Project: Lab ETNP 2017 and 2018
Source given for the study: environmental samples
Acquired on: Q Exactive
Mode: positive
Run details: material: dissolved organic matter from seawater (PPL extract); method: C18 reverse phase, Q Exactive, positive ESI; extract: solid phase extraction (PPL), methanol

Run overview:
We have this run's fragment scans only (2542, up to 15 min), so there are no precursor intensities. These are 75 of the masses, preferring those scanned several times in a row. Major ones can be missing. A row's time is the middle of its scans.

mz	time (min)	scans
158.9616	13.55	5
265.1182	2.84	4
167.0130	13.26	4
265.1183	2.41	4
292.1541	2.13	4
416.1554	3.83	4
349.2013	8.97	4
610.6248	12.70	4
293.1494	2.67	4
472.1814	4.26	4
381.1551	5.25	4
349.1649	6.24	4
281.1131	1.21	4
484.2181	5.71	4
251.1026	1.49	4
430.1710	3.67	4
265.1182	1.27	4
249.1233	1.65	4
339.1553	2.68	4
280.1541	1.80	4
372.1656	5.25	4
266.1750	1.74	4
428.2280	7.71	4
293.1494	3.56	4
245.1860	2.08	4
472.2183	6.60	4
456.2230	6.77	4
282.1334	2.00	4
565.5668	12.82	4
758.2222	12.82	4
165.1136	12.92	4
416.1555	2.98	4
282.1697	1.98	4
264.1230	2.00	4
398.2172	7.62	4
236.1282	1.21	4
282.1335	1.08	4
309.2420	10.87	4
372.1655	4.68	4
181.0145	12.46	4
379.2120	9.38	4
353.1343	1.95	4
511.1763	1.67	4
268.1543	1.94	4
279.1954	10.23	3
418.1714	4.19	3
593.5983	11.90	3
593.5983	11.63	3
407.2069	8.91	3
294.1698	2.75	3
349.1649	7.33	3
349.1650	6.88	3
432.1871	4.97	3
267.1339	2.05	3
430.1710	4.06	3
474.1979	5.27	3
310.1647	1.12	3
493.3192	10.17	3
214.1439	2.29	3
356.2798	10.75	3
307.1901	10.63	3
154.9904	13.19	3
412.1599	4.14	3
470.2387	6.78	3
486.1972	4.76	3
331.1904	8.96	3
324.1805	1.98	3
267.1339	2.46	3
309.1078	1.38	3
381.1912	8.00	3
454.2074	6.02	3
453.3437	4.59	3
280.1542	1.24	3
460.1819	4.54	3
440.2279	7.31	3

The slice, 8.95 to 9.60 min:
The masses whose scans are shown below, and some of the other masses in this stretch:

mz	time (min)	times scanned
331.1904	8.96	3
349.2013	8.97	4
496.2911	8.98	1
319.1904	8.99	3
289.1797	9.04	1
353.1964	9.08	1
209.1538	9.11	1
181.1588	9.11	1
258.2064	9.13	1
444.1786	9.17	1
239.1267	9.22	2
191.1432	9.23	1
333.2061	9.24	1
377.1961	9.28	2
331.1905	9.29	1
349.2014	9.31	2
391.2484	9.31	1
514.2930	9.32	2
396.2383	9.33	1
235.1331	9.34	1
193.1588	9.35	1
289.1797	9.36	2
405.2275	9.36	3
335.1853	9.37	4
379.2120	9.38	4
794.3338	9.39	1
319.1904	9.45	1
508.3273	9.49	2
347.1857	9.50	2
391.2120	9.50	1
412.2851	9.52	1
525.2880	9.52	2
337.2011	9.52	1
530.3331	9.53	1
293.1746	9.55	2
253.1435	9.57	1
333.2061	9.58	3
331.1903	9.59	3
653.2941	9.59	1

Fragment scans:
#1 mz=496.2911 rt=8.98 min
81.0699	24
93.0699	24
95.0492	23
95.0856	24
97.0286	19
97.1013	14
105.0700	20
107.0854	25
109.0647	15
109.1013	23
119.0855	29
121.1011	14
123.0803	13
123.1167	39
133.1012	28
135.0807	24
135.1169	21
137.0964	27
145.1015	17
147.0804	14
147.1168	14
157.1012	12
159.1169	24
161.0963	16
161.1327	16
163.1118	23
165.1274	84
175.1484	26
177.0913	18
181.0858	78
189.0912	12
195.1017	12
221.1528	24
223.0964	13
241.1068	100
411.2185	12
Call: Ion C26H42NO8+, likely [M+NH4]+ of C26H38O8; structure open.
Peak assignments:
  81.0699: C6H9+
  93.0699: C7H9+
  95.0492: C6H7O+
  95.0856: C7H11+
  97.0286: C5H5O2+
  97.1013: C7H13+
  105.0700: C8H9+
  107.0854: C8H11+
  109.0647: C7H9O+
  109.1013: C8H13+
  119.0855: C9H11+
  121.1011: C9H13+
  123.0803: C8H11O+
  123.1167: C9H15+
  133.1012: C10H13+
  135.0807: C9H11O+
  135.1169: C10H15+
  137.0964: C9H13O+
  145.1015: C11H13+
  147.0804: C10H11O+
  147.1168: C11H15+
  157.1012: C12H13+
  159.1169: C12H15+
  161.0963: C11H13O+
  161.1327: C12H17+
  163.1118: C11H15O+
  165.1274: C11H17O+
  175.1484: C13H19+
  177.0913: C11H13O2+
  181.0858: C10H13O3+
  189.0912: C12H13O2+
  195.1017: C11H15O3+
  221.1528: C14H21O2+
  223.0964: C12H15O4+
  241.1068: C12H17O5+

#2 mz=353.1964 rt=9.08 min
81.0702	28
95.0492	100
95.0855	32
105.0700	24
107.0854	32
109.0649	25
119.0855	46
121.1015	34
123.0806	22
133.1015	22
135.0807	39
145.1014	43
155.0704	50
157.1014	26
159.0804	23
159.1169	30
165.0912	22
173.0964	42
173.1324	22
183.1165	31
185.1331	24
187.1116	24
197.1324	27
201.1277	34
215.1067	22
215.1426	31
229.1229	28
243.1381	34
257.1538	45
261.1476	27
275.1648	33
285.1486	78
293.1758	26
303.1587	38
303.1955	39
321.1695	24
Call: Ion formula C19H29O6+; adduct and structure open.
Peak assignments:
  81.0702: C6H9+
  95.0492: C6H7O+
  95.0855: C7H11+
  105.0700: C8H9+
  107.0854: C8H11+
  109.0649: C7H9O+
  119.0855: C9H11+
  121.1015: C9H13+
  123.0806: C8H11O+
  133.1015: C10H13+
  135.0807: C9H11O+
  145.1014: C11H13+
  155.0704: C8H11O3+
  157.1014: C12H13+
  159.0804: C11H11O+
  159.1169: C12H15+
  165.0912: C10H13O2+
  173.0964: C12H13O+
  173.1324: C13H17+
  183.1165: C14H15+
  185.1331: C14H17+
  187.1116: C13H15O+
  201.1277: C14H17O+
  215.1426: C15H19O+
  243.1381: C16H19O2+
  257.1538: C17H21O2+
  261.1476: C16H21O3+ loss of C3H8O3
  275.1648: C17H23O3+ loss of C2H6O3
  285.1486: C18H21O3+
  293.1758: C17H25O4+ loss of C2H4O2
  303.1587: C18H23O4+
  321.1695: C18H25O5+ loss of CH4O

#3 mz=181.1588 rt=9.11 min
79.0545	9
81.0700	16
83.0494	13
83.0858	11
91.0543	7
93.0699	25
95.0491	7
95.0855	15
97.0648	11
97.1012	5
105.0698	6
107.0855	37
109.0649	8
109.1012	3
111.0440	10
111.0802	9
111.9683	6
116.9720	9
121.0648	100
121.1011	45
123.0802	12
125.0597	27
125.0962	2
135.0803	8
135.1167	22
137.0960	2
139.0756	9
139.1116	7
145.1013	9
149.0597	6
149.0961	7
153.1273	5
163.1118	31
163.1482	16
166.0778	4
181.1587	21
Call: Ion formula C12H21O+; adduct and structure open.
Peak assignments:
  79.0545: C6H7+
  81.0700: C6H9+
  83.0494: C5H7O+ loss of C7H14
  83.0858: C6H11+ loss of C6H10O
  91.0543: C7H7+
  93.0699: C7H9+ loss of C5H12O
  95.0491: C6H7O+ loss of C6H14
  95.0855: C7H11+ loss of C5H10O
  97.0648: C6H9O+ loss of C6H12
  97.1012: C7H13+ loss of C5H8O
  107.0855: C8H11+ loss of C4H10O
  109.0649: C7H9O+ loss of C5H12
  111.0802: C7H11O+ loss of C5H10
  121.1011: C9H13+ loss of C3H8O
  123.0802: C8H11O+ loss of C4H10
  135.1167: C10H15+ loss of C2H6O
  139.1116: C9H15O+ loss of C3H6
  153.1273: C10H17O+ loss of C2H4
  163.1482: C12H19+ loss of H2O
  181.1587: C12H21O+ precursor

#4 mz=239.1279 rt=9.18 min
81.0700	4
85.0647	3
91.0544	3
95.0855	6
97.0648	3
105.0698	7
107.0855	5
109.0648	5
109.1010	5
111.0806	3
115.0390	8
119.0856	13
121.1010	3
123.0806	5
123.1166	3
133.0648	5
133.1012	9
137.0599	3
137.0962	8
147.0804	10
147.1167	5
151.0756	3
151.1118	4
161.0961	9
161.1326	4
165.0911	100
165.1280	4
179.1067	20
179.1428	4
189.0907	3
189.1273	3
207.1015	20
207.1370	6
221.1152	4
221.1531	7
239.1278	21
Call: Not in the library, but it fragments like Methyl jasmonate (CCC=CCC1C(=O)CCC1CC(=O)OC) offset by +13.9793 = +O -H2. 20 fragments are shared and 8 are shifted. Ion C13H19O4+, neutral C13H18O4. The formula is firmer than the structure.
Peak assignments:
  81.0700: C6H9+
  85.0647: C5H9O+
  91.0544: C7H7+
  95.0855: C7H11+
  97.0648: C6H9O+
  105.0698: C8H9+
  107.0855: C8H11+
  109.0648: C7H9O+
  109.1010: C8H13+
  111.0806: C7H11O+
  119.0856: C9H11+
  121.1010: C9H13+
  123.0806: C8H11O+
  123.1166: C9H15+
  133.0648: C9H9O+
  133.1012: C10H13+
  137.0599: C8H9O2+
  137.0962: C9H13O+
  147.0804: C10H11O+ loss of C3H8O3
  147.1167: C11H15+ loss of C2H4O4
  151.0756: C9H11O2+ loss of C4H8O2
  151.1118: C10H15O+ loss of C3H4O3
  161.0961: C11H13O+ loss of C2H6O3
  161.1326: C12H17+ loss of CH2O4
  165.0911: C10H13O2+ loss of C3H6O2
  165.1280: C11H17O+ loss of C2H2O3
  179.1067: C11H15O2+ loss of C2H4O2
  189.0907: C12H13O2+
  207.1015: C12H15O3+ loss of CH4O
  239.1278: C13H19O4+ precursor

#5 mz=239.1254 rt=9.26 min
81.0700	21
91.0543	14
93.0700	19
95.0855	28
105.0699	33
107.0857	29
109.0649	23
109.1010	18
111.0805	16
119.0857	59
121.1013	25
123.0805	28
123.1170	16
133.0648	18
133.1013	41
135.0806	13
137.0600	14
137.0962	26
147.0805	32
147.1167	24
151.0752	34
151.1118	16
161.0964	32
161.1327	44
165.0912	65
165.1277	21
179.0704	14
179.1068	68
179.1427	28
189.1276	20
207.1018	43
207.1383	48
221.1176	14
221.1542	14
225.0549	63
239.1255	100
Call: Ion C11H20NaO4+, likely [M+Na]+ of C11H20O4; structure open.
Peak assignments:
  81.0700: C6H9+
  91.0543: C7H7+
  93.0700: C7H9+
  95.0855: C7H11+
  105.0699: C8H9+
  107.0857: C8H11+
  109.0649: C7H9O+
  109.1010: C8H13+
  111.0805: C7H11O+
  119.0857: C9H11+
  121.1013: C9H13+
  123.0805: C8H11O+
  123.1170: C9H15+
  133.0648: C9H9O+
  133.1013: C10H13+
  135.0806: C9H11O+
  137.0600: C8H9O2+
  137.0962: C9H13O+
  147.0805: C10H11O+
  147.1167: C11H15+
  151.0752: C9H11O2+
  151.1118: C10H15O+
  161.0964: C11H13O+
  165.0912: C10H13O2+
  165.1277: C11H17O+
  179.1068: C11H15O2+
  239.1255: C11H20NaO4+ precursor

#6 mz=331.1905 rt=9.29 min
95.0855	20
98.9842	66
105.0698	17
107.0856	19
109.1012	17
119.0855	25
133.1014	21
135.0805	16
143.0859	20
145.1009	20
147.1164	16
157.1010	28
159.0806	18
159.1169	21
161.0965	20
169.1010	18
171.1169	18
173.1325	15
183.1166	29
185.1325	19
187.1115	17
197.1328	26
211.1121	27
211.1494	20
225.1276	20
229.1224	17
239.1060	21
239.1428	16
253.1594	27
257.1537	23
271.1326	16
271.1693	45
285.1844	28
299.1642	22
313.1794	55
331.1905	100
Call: Ion formula C20H27O4+; adduct and structure open.
Peak assignments:
  95.0855: C7H11+
  105.0698: C8H9+
  107.0856: C8H11+
  109.1012: C8H13+
  119.0855: C9H11+
  133.1014: C10H13+
  135.0805: C9H11O+
  143.0859: C11H11+
  145.1009: C11H13+
  147.1164: C11H15+
  157.1010: C12H13+
  159.0806: C11H11O+
  159.1169: C12H15+
  161.0965: C11H13O+
  169.1010: C13H13+
  171.1169: C13H15+
  173.1325: C13H17+
  183.1166: C14H15+
  185.1325: C14H17+
  187.1115: C13H15O+
  197.1328: C15H17+
  211.1121: C15H15O+
  225.1276: C16H17O+
  229.1224: C15H17O2+
  239.1428: C17H19O+ loss of C3H8O3
  253.1594: C18H21O+ loss of C2H6O3
  257.1537: C17H21O2+ loss of C3H6O2
  271.1326: C17H19O3+ loss of C3H8O
  271.1693: C18H23O2+ loss of C2H4O2
  285.1844: C19H25O2+ loss of CH2O2
  299.1642: C19H23O3+ loss of CH4O
  313.1794: C20H25O3+ loss of H2O
  331.1905: C20H27O4+ precursor

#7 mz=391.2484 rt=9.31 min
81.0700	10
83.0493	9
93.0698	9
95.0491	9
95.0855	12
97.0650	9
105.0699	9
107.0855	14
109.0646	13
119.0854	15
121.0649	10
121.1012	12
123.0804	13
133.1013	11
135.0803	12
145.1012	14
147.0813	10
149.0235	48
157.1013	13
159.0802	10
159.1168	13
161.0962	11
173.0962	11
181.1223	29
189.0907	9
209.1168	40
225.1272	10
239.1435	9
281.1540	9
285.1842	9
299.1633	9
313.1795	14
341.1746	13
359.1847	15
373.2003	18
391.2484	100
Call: Tentative composition C23H35O5+.
Peak assignments:
  81.0700: C6H9+
  83.0493: C5H7O+
  93.0698: C7H9+
  95.0491: C6H7O+
  95.0855: C7H11+
  97.0650: C6H9O+
  105.0699: C8H9+
  107.0855: C8H11+
  109.0646: C7H9O+
  119.0854: C9H11+
  121.0649: C8H9O+
  121.1012: C9H13+
  123.0804: C8H11O+
  133.1013: C10H13+
  135.0803: C9H11O+
  145.1012: C11H13+
  147.0813: C10H11O+
  149.0235: C8H5O3+
  157.1013: C12H13+
  159.0802: C11H11O+
  159.1168: C12H15+
  161.0962: C11H13O+
  173.0962: C12H13O+
  181.1223: C11H17O2+
  189.0907: C12H13O2+
  209.1168: C12H17O3+
  285.1842: C19H25O2+
  313.1795: C20H25O3+
  391.2484: C23H35O5+ precursor

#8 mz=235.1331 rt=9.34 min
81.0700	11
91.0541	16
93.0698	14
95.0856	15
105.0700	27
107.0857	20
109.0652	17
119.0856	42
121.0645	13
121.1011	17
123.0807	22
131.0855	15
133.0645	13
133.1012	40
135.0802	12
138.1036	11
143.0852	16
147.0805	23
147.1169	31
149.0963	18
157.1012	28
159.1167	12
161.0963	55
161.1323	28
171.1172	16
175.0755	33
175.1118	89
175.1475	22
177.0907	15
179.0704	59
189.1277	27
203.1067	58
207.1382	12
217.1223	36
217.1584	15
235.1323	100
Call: Level 3: related to the [M+H]+ ion of Eremofortin B, C=C(C)C1CC2(C)C(=CC1=O)C1OC1C(O)C2C, with -CH2 (-14.0157 Da). (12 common, 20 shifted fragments) So [M+H]+ of C14H18O3. Treat the relationship as a lead only.
Peak assignments:
  81.0700: C6H9+
  91.0541: C7H7+
  93.0698: C7H9+
  95.0856: C7H11+
  105.0700: C8H9+
  107.0857: C8H11+
  109.0652: C7H9O+
  119.0856: C9H11+
  121.0645: C8H9O+
  121.1011: C9H13+
  123.0807: C8H11O+
  131.0855: C10H11+
  133.0645: C9H9O+
  133.1012: C10H13+
  135.0802: C9H11O+
  143.0852: C11H11+ loss of C3H8O3
  147.0805: C10H11O+ loss of C4H8O2
  147.1169: C11H15+ loss of C3H4O3
  149.0963: C10H13O+ loss of C4H6O2
  157.1012: C12H13+ loss of C2H6O3
  159.1167: C12H15+ loss of C2H4O3
  161.0963: C11H13O+ loss of C3H6O2
  161.1323: C12H17+ loss of C2H2O3
  171.1172: C13H15+ loss of CH2O2 + H2O
  175.0755: C11H11O2+ loss of C3H8O
  175.1118: C12H15O+ loss of C2H4O2
  177.0907: C11H13O2+ loss of C3H6O
  179.0704: C10H11O3+ loss of C4H8
  189.1277: C13H17O+ loss of CH2O2
  207.1382: C13H19O2+ loss of CO
  217.1223: C14H17O2+ loss of H2O
  235.1323: C14H19O3+ precursor

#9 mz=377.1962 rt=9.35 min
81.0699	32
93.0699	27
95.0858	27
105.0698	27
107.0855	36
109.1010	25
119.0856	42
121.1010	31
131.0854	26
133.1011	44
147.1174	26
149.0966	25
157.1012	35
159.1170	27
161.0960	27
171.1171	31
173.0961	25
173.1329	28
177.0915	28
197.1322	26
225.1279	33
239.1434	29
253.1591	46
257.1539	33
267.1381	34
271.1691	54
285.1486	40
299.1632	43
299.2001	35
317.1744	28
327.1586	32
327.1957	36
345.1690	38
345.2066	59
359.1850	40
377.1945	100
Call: Ion formula C21H29O6+; adduct and structure open. A better scan would help confirm this.
Peak assignments:
  81.0699: C6H9+
  93.0699: C7H9+
  95.0858: C7H11+
  105.0698: C8H9+
  107.0855: C8H11+
  109.1010: C8H13+
  119.0856: C9H11+
  121.1010: C9H13+
  131.0854: C10H11+
  133.1011: C10H13+
  147.1174: C11H15+
  149.0966: C10H13O+
  157.1012: C12H13+
  159.1170: C12H15+
  161.0960: C11H13O+
  171.1171: C13H15+
  173.0961: C12H13O+
  173.1329: C13H17+
  177.0915: C11H13O2+
  197.1322: C15H17+
  225.1279: C16H17O+
  239.1434: C17H19O+
  253.1591: C18H21O+
  257.1539: C17H21O2+
  267.1381: C18H19O2+
  271.1691: C18H23O2+
  285.1486: C18H21O3+ loss of C3H8O3
  299.1632: C19H23O3+ loss of C2H6O3
  299.2001: C20H27O2+ loss of CH2O4
  317.1744: C19H25O4+ loss of C2H4O2
  327.1586: C20H23O4+
  345.1690: C20H25O5+ loss of CH4O
  359.1850: C21H27O5+ loss of H2O
  377.1945: C21H29O6+ precursor

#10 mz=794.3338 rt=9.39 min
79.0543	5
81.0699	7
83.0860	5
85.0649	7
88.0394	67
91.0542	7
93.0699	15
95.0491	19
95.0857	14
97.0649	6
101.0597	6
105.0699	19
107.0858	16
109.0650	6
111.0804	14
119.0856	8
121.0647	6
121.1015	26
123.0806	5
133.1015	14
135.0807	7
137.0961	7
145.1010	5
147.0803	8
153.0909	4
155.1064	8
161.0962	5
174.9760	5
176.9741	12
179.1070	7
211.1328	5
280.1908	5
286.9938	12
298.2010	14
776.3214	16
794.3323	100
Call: Precursor loses H2O to 776.3214. Low-mass fragments fit 155.1064 C9H15O2+, 145.1010 C11H13+, 137.0961 C9H13O+, 135.0807 C9H11O+, 133.1015 C10H13+, 123.0806 C8H11O+, 121.1015 C9H13+, 121.0647 C8H9O+, 119.0856 C9H11+, 111.0804 C7H11O+, 109.0650 C7H9O+, 107.0858 C8H11+, 105.0699 C8H9+, 101.0597 C5H9O2+, 97.0649 C6H9O+, 95.0857 C7H11+, 95.0491 C6H7O+, 93.0699 C7H9+, 91.0542 C7H7+, 88.0394 C3H6NO2+, 85.0649 C5H9O+, 83.0860 C6H11+, 81.0699 C6H9+, 79.0543 C6H7+.

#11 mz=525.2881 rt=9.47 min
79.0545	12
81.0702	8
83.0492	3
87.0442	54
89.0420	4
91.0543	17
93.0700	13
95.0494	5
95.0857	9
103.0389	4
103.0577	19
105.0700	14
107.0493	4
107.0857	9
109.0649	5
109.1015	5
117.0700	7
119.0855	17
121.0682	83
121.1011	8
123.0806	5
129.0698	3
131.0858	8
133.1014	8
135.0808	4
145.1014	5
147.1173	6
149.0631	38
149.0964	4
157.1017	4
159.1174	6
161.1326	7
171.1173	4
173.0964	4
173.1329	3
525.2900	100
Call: Candidate ion formulas, none certain: C28H45O7S+ 0.83. The first would be C28H44O7S as [M+H]+. Under C28H45O7S+: fragments: 173.1329 C13H17+, 173.0964 C12H13O+, 171.1173 C13H15+, 161.1326 C12H17+, 159.1174 C12H15+, 157.1017 C12H13+, 149.0964 C10H13O+, 149.0631 C6H13O2S+, 147.1173 C11H15+, 145.1014 C11H13+, 135.0808 C9H11O+, 133.1014 C10H13+, 131.0858 C10H11+, 129.0698 C10H9+, 123.0806 C8H11O+, 121.1011 C9H13+, 121.0682 C5H13OS+, 119.0855 C9H11+, 117.0700 C9H9+, 109.1015 C8H13+, 109.0649 C7H9O+, 107.0857 C8H11+, 107.0493 C7H7O+, 105.0700 C8H9+, 103.0577 C5H11S+, 103.0389 C4H7O3+, 95.0857 C7H11+, 95.0494 C6H7O+, 93.0700 C7H9+, 91.0543 C7H7+, 89.0420 C4H9S+, 87.0442 C4H7O2+, 83.0492 C5H7O+, 81.0702 C6H9+, 79.0545 C6H7+.

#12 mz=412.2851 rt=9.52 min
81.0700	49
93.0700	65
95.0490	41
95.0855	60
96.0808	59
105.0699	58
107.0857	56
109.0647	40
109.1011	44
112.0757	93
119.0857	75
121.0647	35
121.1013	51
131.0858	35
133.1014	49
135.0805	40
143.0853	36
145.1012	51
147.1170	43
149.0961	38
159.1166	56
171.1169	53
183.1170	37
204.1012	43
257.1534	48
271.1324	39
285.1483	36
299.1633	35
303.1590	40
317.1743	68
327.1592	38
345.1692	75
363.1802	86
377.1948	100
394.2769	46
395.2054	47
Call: Ion formula C26H38NO3+; adduct and structure open. A better scan would help confirm this.
Peak assignments:
  81.0700: C6H9+
  93.0700: C7H9+
  95.0490: C6H7O+
  95.0855: C7H11+
  96.0808: C6H10N+
  105.0699: C8H9+
  107.0857: C8H11+
  109.0647: C7H9O+
  109.1011: C8H13+
  112.0757: C6H10NO+
  119.0857: C9H11+
  121.0647: C8H9O+
  121.1013: C9H13+
  131.0858: C10H11+
  133.1014: C10H13+
  135.0805: C9H11O+
  143.0853: C11H11+
  145.1012: C11H13+
  147.1170: C11H15+
  149.0961: C10H13O+
  159.1166: C12H15+
  171.1169: C13H15+
  183.1170: C14H15+
  204.1012: C12H14NO2+
  257.1534: C17H21O2+
  271.1324: C17H19O3+
  285.1483: C18H21O3+
  299.1633: C19H23O3+

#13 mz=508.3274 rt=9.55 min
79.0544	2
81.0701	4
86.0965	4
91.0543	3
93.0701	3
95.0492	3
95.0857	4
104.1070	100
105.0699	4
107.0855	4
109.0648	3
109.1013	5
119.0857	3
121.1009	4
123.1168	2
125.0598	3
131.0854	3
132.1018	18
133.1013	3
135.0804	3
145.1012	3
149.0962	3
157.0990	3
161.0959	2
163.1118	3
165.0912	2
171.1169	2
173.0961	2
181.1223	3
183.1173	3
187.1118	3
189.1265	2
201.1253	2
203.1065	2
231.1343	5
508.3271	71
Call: Tentative composition C28H46NO7+. Another ion of the same compound would help confirm this.
Peak assignments:
  95.0857: C7H11+
  104.1070: C5H14NO+
  109.1013: C8H13+
  132.1018: C6H14NO2+
  508.3271: C28H46NO7+ precursor

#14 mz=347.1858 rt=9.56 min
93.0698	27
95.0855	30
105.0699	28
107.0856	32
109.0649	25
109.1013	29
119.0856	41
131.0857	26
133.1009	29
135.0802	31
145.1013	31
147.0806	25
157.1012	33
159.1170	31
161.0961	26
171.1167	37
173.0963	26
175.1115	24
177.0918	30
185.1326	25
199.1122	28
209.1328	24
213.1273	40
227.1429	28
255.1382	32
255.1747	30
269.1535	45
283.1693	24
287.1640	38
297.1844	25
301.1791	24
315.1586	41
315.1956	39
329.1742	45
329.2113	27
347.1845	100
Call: Ion formula C20H27O5+; adduct and structure open.
Peak assignments:
  93.0698: C7H9+
  95.0855: C7H11+
  105.0699: C8H9+
  107.0856: C8H11+
  109.0649: C7H9O+
  109.1013: C8H13+
  119.0856: C9H11+
  131.0857: C10H11+
  133.1009: C10H13+
  135.0802: C9H11O+
  145.1013: C11H13+
  147.0806: C10H11O+
  157.1012: C12H13+
  159.1170: C12H15+
  161.0961: C11H13O+
  171.1167: C13H15+
  173.0963: C12H13O+
  175.1115: C12H15O+
  177.0918: C11H13O2+
  185.1326: C14H17+
  199.1122: C14H15O+
  209.1328: C16H17+
  213.1273: C15H17O+
  227.1429: C16H19O+
  255.1382: C17H19O2+ loss of C3H8O3
  255.1747: C18H23O+ loss of C2H4O4
  269.1535: C18H21O2+ loss of C2H6O3
  283.1693: C19H23O2+ loss of CH2O2 + H2O
  287.1640: C18H23O3+ loss of C2H4O2
  301.1791: C19H25O3+ loss of CH2O2
  315.1586: C19H23O4+ loss of CH4O
  329.1742: C20H25O4+ loss of H2O
  347.1845: C20H27O5+ precursor

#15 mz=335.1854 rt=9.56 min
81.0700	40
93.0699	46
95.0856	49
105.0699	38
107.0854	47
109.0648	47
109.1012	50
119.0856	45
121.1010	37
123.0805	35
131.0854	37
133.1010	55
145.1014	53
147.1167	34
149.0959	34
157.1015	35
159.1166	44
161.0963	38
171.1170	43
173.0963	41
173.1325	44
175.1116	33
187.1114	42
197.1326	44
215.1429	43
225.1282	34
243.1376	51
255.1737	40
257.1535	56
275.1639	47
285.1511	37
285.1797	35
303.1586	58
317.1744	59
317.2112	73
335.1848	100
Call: Ion formula C19H27O5+; adduct and structure open.
Peak assignments:
  81.0700: C6H9+
  93.0699: C7H9+
  95.0856: C7H11+
  105.0699: C8H9+
  107.0854: C8H11+
  109.0648: C7H9O+
  109.1012: C8H13+
  119.0856: C9H11+
  121.1010: C9H13+
  123.0805: C8H11O+
  131.0854: C10H11+
  133.1010: C10H13+
  145.1014: C11H13+
  147.1167: C11H15+
  149.0959: C10H13O+
  157.1015: C12H13+
  159.1166: C12H15+
  161.0963: C11H13O+
  171.1170: C13H15+
  173.0963: C12H13O+
  173.1325: C13H17+
  175.1116: C12H15O+
  187.1114: C13H15O+
  197.1326: C15H17+
  215.1429: C15H19O+
  225.1282: C16H17O+
  243.1376: C16H19O2+ loss of C3H8O3
  255.1737: C18H23O+ loss of CH4O4
  257.1535: C17H21O2+ loss of C2H6O3
  275.1639: C17H23O3+ loss of C2H4O2
  303.1586: C18H23O4+ loss of CH4O
  317.1744: C19H25O4+ loss of H2O
  335.1848: C19H27O5+ precursor

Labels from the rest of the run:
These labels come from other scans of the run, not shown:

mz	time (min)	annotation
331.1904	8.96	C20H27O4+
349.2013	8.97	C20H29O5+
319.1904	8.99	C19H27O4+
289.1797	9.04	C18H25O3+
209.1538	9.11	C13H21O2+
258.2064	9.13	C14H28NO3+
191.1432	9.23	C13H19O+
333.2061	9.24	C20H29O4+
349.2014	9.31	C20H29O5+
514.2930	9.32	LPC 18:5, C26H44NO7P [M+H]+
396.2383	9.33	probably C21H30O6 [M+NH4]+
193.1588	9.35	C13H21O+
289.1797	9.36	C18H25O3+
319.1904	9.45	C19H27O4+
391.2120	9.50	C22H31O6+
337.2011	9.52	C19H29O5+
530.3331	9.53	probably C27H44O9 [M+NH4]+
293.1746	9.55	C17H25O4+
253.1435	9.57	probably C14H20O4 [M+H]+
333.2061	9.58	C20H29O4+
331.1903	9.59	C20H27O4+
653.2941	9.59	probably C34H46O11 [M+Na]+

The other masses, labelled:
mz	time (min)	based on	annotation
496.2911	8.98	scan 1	probably C26H38O8 [M+NH4]+
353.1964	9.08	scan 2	C19H29O6+
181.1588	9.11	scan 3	C12H21O+
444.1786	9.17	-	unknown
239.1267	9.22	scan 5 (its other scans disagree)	probably C11H20O4 [M+Na]+
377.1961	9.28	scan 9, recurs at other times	probably C21H29O6+ (perhaps background, or a peak's tail)
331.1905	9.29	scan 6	C20H27O4+
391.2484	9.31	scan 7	tentatively C23H35O5+
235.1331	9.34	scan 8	probably C14H18O3 [M+H]+
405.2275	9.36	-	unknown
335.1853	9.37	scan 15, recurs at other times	C19H27O5+ (perhaps background, or a peak's tail)
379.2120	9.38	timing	probably [M+H]+ of the molecule that gives 396.2383 (C21H30O6)
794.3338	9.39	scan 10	unknown
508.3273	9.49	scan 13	tentatively C28H46NO7+
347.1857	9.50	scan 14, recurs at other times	C20H27O5+ (perhaps background, or a peak's tail)
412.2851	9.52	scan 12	probably C26H38NO3+
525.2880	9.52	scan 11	unknown

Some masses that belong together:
- At 9.33 min, 2 masses probably come from one molecule, C21H30O6: 396.2383 [M+NH4]+ and 379.2120 [M+H]+.